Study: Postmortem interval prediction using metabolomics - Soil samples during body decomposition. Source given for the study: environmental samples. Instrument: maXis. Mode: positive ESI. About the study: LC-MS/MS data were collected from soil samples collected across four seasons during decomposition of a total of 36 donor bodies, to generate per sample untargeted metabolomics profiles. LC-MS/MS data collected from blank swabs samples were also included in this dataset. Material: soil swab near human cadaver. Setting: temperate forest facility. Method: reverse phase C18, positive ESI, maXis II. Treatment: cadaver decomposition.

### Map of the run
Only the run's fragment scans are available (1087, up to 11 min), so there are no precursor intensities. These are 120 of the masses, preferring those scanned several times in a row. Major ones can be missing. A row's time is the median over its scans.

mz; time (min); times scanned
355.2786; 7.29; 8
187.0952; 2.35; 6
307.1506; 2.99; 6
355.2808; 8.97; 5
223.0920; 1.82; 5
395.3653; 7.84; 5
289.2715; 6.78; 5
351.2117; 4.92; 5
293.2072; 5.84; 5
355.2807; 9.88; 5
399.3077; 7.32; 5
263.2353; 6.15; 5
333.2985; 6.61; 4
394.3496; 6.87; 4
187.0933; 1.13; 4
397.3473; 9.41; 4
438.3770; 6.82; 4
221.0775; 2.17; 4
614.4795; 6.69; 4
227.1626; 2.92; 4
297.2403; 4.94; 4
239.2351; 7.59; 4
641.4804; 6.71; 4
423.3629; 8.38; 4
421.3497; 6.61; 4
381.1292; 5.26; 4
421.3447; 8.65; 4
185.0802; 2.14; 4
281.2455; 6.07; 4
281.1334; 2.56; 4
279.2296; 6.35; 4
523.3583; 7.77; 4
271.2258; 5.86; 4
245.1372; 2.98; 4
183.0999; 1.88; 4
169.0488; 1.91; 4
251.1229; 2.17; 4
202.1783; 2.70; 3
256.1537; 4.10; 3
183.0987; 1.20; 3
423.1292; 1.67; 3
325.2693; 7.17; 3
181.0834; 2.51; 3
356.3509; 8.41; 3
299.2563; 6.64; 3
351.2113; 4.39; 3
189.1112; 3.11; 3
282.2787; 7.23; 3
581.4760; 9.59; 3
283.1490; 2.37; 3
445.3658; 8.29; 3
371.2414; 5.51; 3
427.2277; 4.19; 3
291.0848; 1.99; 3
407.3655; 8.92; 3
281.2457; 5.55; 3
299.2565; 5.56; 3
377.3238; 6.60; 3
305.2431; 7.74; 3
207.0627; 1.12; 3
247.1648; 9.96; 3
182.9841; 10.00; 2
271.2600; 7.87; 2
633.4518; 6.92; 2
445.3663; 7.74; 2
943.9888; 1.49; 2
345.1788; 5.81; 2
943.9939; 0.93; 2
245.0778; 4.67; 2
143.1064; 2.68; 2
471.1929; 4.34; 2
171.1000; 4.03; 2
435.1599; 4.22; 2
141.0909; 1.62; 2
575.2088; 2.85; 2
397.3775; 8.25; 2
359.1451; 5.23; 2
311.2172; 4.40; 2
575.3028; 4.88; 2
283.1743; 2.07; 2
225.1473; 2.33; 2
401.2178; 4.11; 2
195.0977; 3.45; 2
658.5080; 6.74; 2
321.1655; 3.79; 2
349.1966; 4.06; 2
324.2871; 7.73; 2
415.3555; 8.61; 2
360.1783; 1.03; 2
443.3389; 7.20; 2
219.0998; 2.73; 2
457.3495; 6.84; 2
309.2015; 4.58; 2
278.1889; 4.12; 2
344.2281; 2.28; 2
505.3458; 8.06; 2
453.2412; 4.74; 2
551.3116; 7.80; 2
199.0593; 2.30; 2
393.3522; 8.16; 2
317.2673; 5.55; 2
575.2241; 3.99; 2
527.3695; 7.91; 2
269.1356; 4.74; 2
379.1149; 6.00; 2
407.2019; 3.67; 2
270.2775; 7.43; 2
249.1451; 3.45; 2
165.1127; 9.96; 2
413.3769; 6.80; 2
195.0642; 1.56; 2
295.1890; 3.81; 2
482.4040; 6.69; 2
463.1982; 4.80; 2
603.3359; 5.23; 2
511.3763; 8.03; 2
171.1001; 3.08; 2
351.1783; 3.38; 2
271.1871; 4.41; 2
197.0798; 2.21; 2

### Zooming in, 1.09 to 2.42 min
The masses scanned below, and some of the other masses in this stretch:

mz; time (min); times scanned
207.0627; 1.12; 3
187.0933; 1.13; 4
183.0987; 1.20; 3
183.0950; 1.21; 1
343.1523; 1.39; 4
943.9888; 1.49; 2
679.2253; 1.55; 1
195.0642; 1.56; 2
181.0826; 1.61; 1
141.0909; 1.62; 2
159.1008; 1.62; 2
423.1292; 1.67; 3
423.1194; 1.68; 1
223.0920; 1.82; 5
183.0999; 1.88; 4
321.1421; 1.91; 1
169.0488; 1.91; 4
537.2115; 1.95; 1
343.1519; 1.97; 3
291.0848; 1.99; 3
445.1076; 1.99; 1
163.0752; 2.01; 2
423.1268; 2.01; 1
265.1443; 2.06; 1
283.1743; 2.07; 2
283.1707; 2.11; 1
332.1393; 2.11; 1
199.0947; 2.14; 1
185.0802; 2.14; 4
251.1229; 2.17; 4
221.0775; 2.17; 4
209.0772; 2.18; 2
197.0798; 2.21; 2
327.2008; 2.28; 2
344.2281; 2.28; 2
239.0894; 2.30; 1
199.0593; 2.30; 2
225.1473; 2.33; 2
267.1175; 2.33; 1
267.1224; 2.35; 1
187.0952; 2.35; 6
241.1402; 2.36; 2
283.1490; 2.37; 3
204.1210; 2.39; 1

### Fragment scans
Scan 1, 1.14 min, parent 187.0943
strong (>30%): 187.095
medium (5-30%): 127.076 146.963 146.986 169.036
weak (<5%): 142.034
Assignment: Best ion formula, uncertain: C9H15O4+. This scan alone may not settle the call.

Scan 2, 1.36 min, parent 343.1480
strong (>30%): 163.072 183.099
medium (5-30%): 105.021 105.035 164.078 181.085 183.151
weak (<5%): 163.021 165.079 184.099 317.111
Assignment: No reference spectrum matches. Candidate ion formulas, none certain: C15H23N2O7+ 0.11.

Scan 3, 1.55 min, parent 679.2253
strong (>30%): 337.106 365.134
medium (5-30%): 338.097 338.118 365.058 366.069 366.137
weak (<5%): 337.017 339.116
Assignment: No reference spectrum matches. Candidate ion formulas, none certain: C32H39O16+ 0.26.

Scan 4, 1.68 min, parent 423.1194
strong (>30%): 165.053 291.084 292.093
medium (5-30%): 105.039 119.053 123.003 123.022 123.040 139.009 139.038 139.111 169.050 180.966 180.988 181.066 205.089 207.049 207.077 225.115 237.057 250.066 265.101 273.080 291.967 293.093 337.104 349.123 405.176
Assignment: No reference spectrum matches. Candidate ion formulas, none certain: C19H23N2O7S+ 0.09.

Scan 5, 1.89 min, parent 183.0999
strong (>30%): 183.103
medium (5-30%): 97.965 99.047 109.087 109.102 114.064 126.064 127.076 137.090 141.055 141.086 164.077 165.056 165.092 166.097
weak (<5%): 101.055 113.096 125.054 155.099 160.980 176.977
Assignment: The ion is C10H15O3+. This scan alone may not settle the call.

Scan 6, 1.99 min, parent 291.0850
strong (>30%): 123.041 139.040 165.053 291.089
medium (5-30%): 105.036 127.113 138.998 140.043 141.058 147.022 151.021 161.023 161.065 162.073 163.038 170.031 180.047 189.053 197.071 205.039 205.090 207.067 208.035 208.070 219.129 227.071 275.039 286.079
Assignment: The ion is C15H15O6+. (p = 0.99). Likely class: Flavonoids. Possibly formed in the source.
Peak assignments:
- 139.040: C7H7O3+
- 161.023: C9H5O3+
- 163.038: C9H7O3+
- 165.053: C9H9O3+
- 189.053: C11H9O3+
- 207.067: C11H11O4+ loss of C4H4O2
- 227.071: C14H11O3+ loss of CH2O2 + H2O
- 291.089: C15H15O6+ (precursor)

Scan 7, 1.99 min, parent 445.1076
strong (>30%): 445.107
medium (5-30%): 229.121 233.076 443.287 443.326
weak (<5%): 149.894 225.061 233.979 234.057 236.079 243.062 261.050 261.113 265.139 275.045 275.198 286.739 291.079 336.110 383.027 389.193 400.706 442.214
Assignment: [M+Na]+ of C20H22O10; a weak lead is Oc1ccc(C2Oc3cc(OC4OCC(O)C(O)C4O)cc(O)c3CC2O)cc1O or something close to it. This ion alone may not settle the call. (p = 0.52).
Peak assignments:
- 225.061: C7H13O8+
- 233.076: C11H14NaO4+
- 243.062: C12H12NaO4+
- 261.050: C15H10NaO3+
- 445.107: C20H22NaO10+ (precursor)

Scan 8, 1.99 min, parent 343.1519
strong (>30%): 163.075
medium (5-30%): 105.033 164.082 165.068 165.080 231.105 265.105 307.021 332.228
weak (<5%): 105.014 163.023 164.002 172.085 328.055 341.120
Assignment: Likely Di(propylene glycol) dibenzoate, CC(COCC(C)OC(=O)c1ccccc1)OC(=O)c1ccccc1 or a close isomer (C20H22O5, [M+H]+). This scan alone may not settle the call. (p = 0.79).
Peak assignments:
- 105.033: C7H5O+
- 163.075: C10H11O2+
- 265.105: C14H17O5+ loss of C6H6
Ranked candidates for C20H22O5 [M+H]+:
- Di(propylene glycol) dibenzoate, CC(COCC(C)OC(=O)c1ccccc1)OC(=O)c1ccccc1, p=0.39
- 2-(2-benzoyloxypropoxy)propyl benzoate, CC(COC(=O)c1ccccc1)OCC(C)OC(=O)c1ccccc1, p=0.09
- 3-(3-benzoyloxypropoxy)propyl benzoate, O=C(OCCCOCCCOC(=O)c1ccccc1)c1ccccc1, p=0.08
- 2-(1-benzoyloxypropan-2-yloxy)propyl benzoate, CC(COC(=O)c1ccccc1)OC(C)COC(=O)c1ccccc1, p=0.07
- not listed, p=0.37

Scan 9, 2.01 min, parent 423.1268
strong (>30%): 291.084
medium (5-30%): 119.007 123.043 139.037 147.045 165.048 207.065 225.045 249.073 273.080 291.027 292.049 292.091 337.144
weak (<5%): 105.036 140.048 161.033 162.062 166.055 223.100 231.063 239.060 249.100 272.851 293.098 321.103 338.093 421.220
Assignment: Appears at about the same time as scan 7, and together they fit one molecule, C20H22O10, as [M+Na]+ there and [M+H]+ here. So this ion is probably C20H23O10+.
Peak assignments:
- 123.043: C7H7O2+
- 139.037: C7H7O3+
- 147.045: C9H7O2+
- 207.065: C11H11O4+
- 231.063: C13H11O4+
- 273.080: C8H17O10+
- 291.084: C15H15O6+
Ranked candidates for C20H22O10 [M+H]+:
- OCC1OC(Oc2cc(O)c3c(c2)OC(c2ccc(O)c(O)c2)C(O)C3)C(O)C1O, p=0.15
- Oc1ccc(C2Oc3cc(OC4OCC(O)C(O)C4O)cc(O)c3CC2O)cc1O, p=0.10
- OCC1OC(OC2Cc3c(O)cc(O)cc3OC2c2ccc(O)c(O)c2)C(O)C1O, p=0.07
- not listed, p=0.68

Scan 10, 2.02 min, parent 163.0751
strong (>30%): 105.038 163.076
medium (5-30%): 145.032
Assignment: The ion is C10H11O2+. This scan alone may not settle the call.

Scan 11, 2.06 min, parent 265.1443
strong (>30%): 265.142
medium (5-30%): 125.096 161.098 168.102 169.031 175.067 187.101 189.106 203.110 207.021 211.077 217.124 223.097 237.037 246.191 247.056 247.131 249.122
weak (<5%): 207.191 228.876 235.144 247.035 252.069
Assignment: The ion is C15H21O4+. This scan alone may not settle the call.

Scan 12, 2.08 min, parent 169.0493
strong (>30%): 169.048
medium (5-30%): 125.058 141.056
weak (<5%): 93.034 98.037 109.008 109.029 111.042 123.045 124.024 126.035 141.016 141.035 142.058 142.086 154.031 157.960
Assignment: C8H9O4+; most likely C8H8O4 as [M+H]+. No structure assigned. (p = 0.84).
Peak assignments:
- 93.034: C6H5O+ loss of C2H4O3
- 109.029: C6H5O2+ loss of C2H4O2
- 111.042: C6H7O2+ loss of C2H2O2
- 123.045: C7H7O2+ loss of CH2O2
- 125.058: C7H9O2+ loss of CO2
- 141.056: C7H9O3+ loss of CO
- 169.048: C8H9O4+ (precursor)
Ranked candidates for C8H8O4 [M+H]+:
- 2-acetyl-3,5-dihydroxy-4-methylcyclopenta-2,4-dien-1-one, CC(=O)C1=C(O)C(C)=C(O)C1=O, p=0.17
- (2-hydroxy-4-methoxyphenyl) formate, COc1ccc(OC=O)c(O)c1, p=0.06
- Fumigatin, COC1=C(O)C(=O)C(C)=CC1=O, p=0.05
- not listed, p=0.72

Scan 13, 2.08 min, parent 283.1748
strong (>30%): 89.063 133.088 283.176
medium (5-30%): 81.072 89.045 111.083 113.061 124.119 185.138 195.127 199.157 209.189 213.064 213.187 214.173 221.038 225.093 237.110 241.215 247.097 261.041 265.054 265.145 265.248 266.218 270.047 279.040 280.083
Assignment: Best ion formula, uncertain: C12H27O7+. This scan alone may not settle the call.

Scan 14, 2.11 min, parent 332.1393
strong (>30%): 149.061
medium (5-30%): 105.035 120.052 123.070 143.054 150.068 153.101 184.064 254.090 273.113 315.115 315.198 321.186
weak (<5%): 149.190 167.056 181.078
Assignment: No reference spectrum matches. No formula scored well. Losses from the precursor: NH3 to 315.115.

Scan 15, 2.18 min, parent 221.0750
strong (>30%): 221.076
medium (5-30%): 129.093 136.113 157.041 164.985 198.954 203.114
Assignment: Best ion formula, uncertain: C10H14NaO4+. This ion alone may not settle the call.

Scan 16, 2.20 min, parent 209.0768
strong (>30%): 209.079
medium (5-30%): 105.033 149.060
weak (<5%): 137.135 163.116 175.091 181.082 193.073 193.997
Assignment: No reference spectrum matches. No formula scored well. Losses from the precursor: CO to 181.082, H2S to 175.091.

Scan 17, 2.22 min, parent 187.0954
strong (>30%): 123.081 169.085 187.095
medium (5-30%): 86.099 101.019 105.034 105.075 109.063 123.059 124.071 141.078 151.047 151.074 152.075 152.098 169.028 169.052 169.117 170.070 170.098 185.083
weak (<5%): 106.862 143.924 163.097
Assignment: Best ion formula, uncertain: C9H15O4+.

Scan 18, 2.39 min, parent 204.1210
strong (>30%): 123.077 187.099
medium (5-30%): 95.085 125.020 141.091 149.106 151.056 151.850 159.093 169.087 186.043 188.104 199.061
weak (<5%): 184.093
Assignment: C9H18NO4+; most likely C9H14O4 as [M+NH4]+. No structure assigned. (p = 0.93).
Peak assignments:
- 95.085: C7H11+
- 141.091: C8H13O2+ loss of CH5NO2
- 169.087: C9H13O3+ loss of H2O + NH3
- 187.099: C9H15O4+ loss of NH3
Ranked candidates for C9H14O4 [M+NH4]+:
- 5-(2-Methylpropyl)tetrahydro-2-oxo-3-furancarboxylic acid, CC(C)CC1CC(C(=O)O)C(=O)O1, p=0.12
- 5-Butyltetrahydro-2-oxo-3-furancarboxylic acid, CCCCC1CC(C(=O)O)C(=O)O1, p=0.05
- 3-(Carboxymethyl)-2,2-dimethylcyclobutanecarboxylic acid, CC1(C)C(CC(=O)O)CC1C(=O)O, p=0.03
- 4-butyl-5-oxooxolane-2-carboxylic acid, CCCCC1CC(C(=O)O)OC1=O, p=0.03
- not listed, p=0.77

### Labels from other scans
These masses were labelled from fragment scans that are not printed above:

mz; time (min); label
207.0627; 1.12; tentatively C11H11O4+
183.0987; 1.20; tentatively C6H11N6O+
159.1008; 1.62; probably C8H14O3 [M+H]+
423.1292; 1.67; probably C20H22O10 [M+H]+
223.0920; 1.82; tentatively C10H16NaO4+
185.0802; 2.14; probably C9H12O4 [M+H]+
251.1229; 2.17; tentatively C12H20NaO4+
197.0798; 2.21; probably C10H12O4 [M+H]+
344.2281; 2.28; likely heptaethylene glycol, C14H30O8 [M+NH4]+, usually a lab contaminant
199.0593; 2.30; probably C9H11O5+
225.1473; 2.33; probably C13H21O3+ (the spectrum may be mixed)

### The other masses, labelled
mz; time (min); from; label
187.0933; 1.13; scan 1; tentatively C9H15O4+
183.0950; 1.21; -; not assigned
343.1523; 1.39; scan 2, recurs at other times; not assigned (perhaps background, or a peak's tail)
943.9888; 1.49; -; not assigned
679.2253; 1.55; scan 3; not assigned
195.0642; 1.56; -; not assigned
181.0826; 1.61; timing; probably [M+Na]+ of the molecule that gives 159.1008 (C8H14O3)
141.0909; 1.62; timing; probably [M+H-H2O]+ of the molecule that gives 159.1008 (C8H14O3)
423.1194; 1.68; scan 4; not assigned
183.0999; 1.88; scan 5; probably C10H15O3+
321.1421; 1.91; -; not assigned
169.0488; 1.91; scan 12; probably C8H8O4 [M+H]+
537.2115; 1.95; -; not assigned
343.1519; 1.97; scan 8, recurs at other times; likely Di(propylene glycol) dibenzoate or an isomer, C20H22O5 [M+H]+, usually a lab contaminant (perhaps background, or a peak's tail)
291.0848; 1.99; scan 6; C15H15O6+
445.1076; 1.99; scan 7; tentatively Oc1ccc(C2Oc3cc(OC4OCC(O)C(O)C4O)cc(O)c3CC2O)cc1O or an isomer, C20H22O10 [M+Na]+
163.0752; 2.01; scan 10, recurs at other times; probably C10H11O2+ (perhaps background, or a peak's tail)
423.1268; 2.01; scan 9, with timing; probably [M+H]+ of the molecule that gives 445.1076 (C20H22O10)
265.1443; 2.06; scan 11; probably C15H21O4+
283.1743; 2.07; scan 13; tentatively C12H27O7+
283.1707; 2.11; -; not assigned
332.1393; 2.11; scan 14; not assigned
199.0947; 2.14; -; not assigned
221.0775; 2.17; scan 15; tentatively C10H14NaO4+
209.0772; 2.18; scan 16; not assigned
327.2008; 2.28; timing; probably [M+H]+ of the molecule that gives 344.2281 (likely heptaethylene glycol), usually a lab contaminant
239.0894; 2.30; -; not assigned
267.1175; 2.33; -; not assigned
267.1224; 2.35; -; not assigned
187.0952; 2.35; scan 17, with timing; probably [M+H]+ of the molecule that gives 204.1210 (C9H14O4)
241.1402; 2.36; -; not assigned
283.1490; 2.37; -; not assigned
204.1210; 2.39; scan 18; probably C9H14O4 [M+NH4]+

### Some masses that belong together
- At 1.62 min, 3 masses probably come from one molecule, C8H14O3: 159.1008 [M+H]+, 181.0826 [M+Na]+ and 141.0909 [M+H-H2O]+.
- At 1.99 min, 2 masses probably come from one molecule, tentatively Oc1ccc(C2Oc3cc(OC4OCC(O)C(O)C4O)cc(O)c3CC2O)cc1O or an isomer (C20H22O10): 445.1076 [M+Na]+ and 423.1268 [M+H]+.
- At 2.28 min, 2 masses probably come from one molecule, likely heptaethylene glycol (C14H30O8), usually a lab contaminant: 344.2281 [M+NH4]+ and 327.2008 [M+H]+.
- At 2.39 min, 2 masses probably come from one molecule, C9H14O4: 204.1210 [M+NH4]+ and 187.0952 [M+H]+.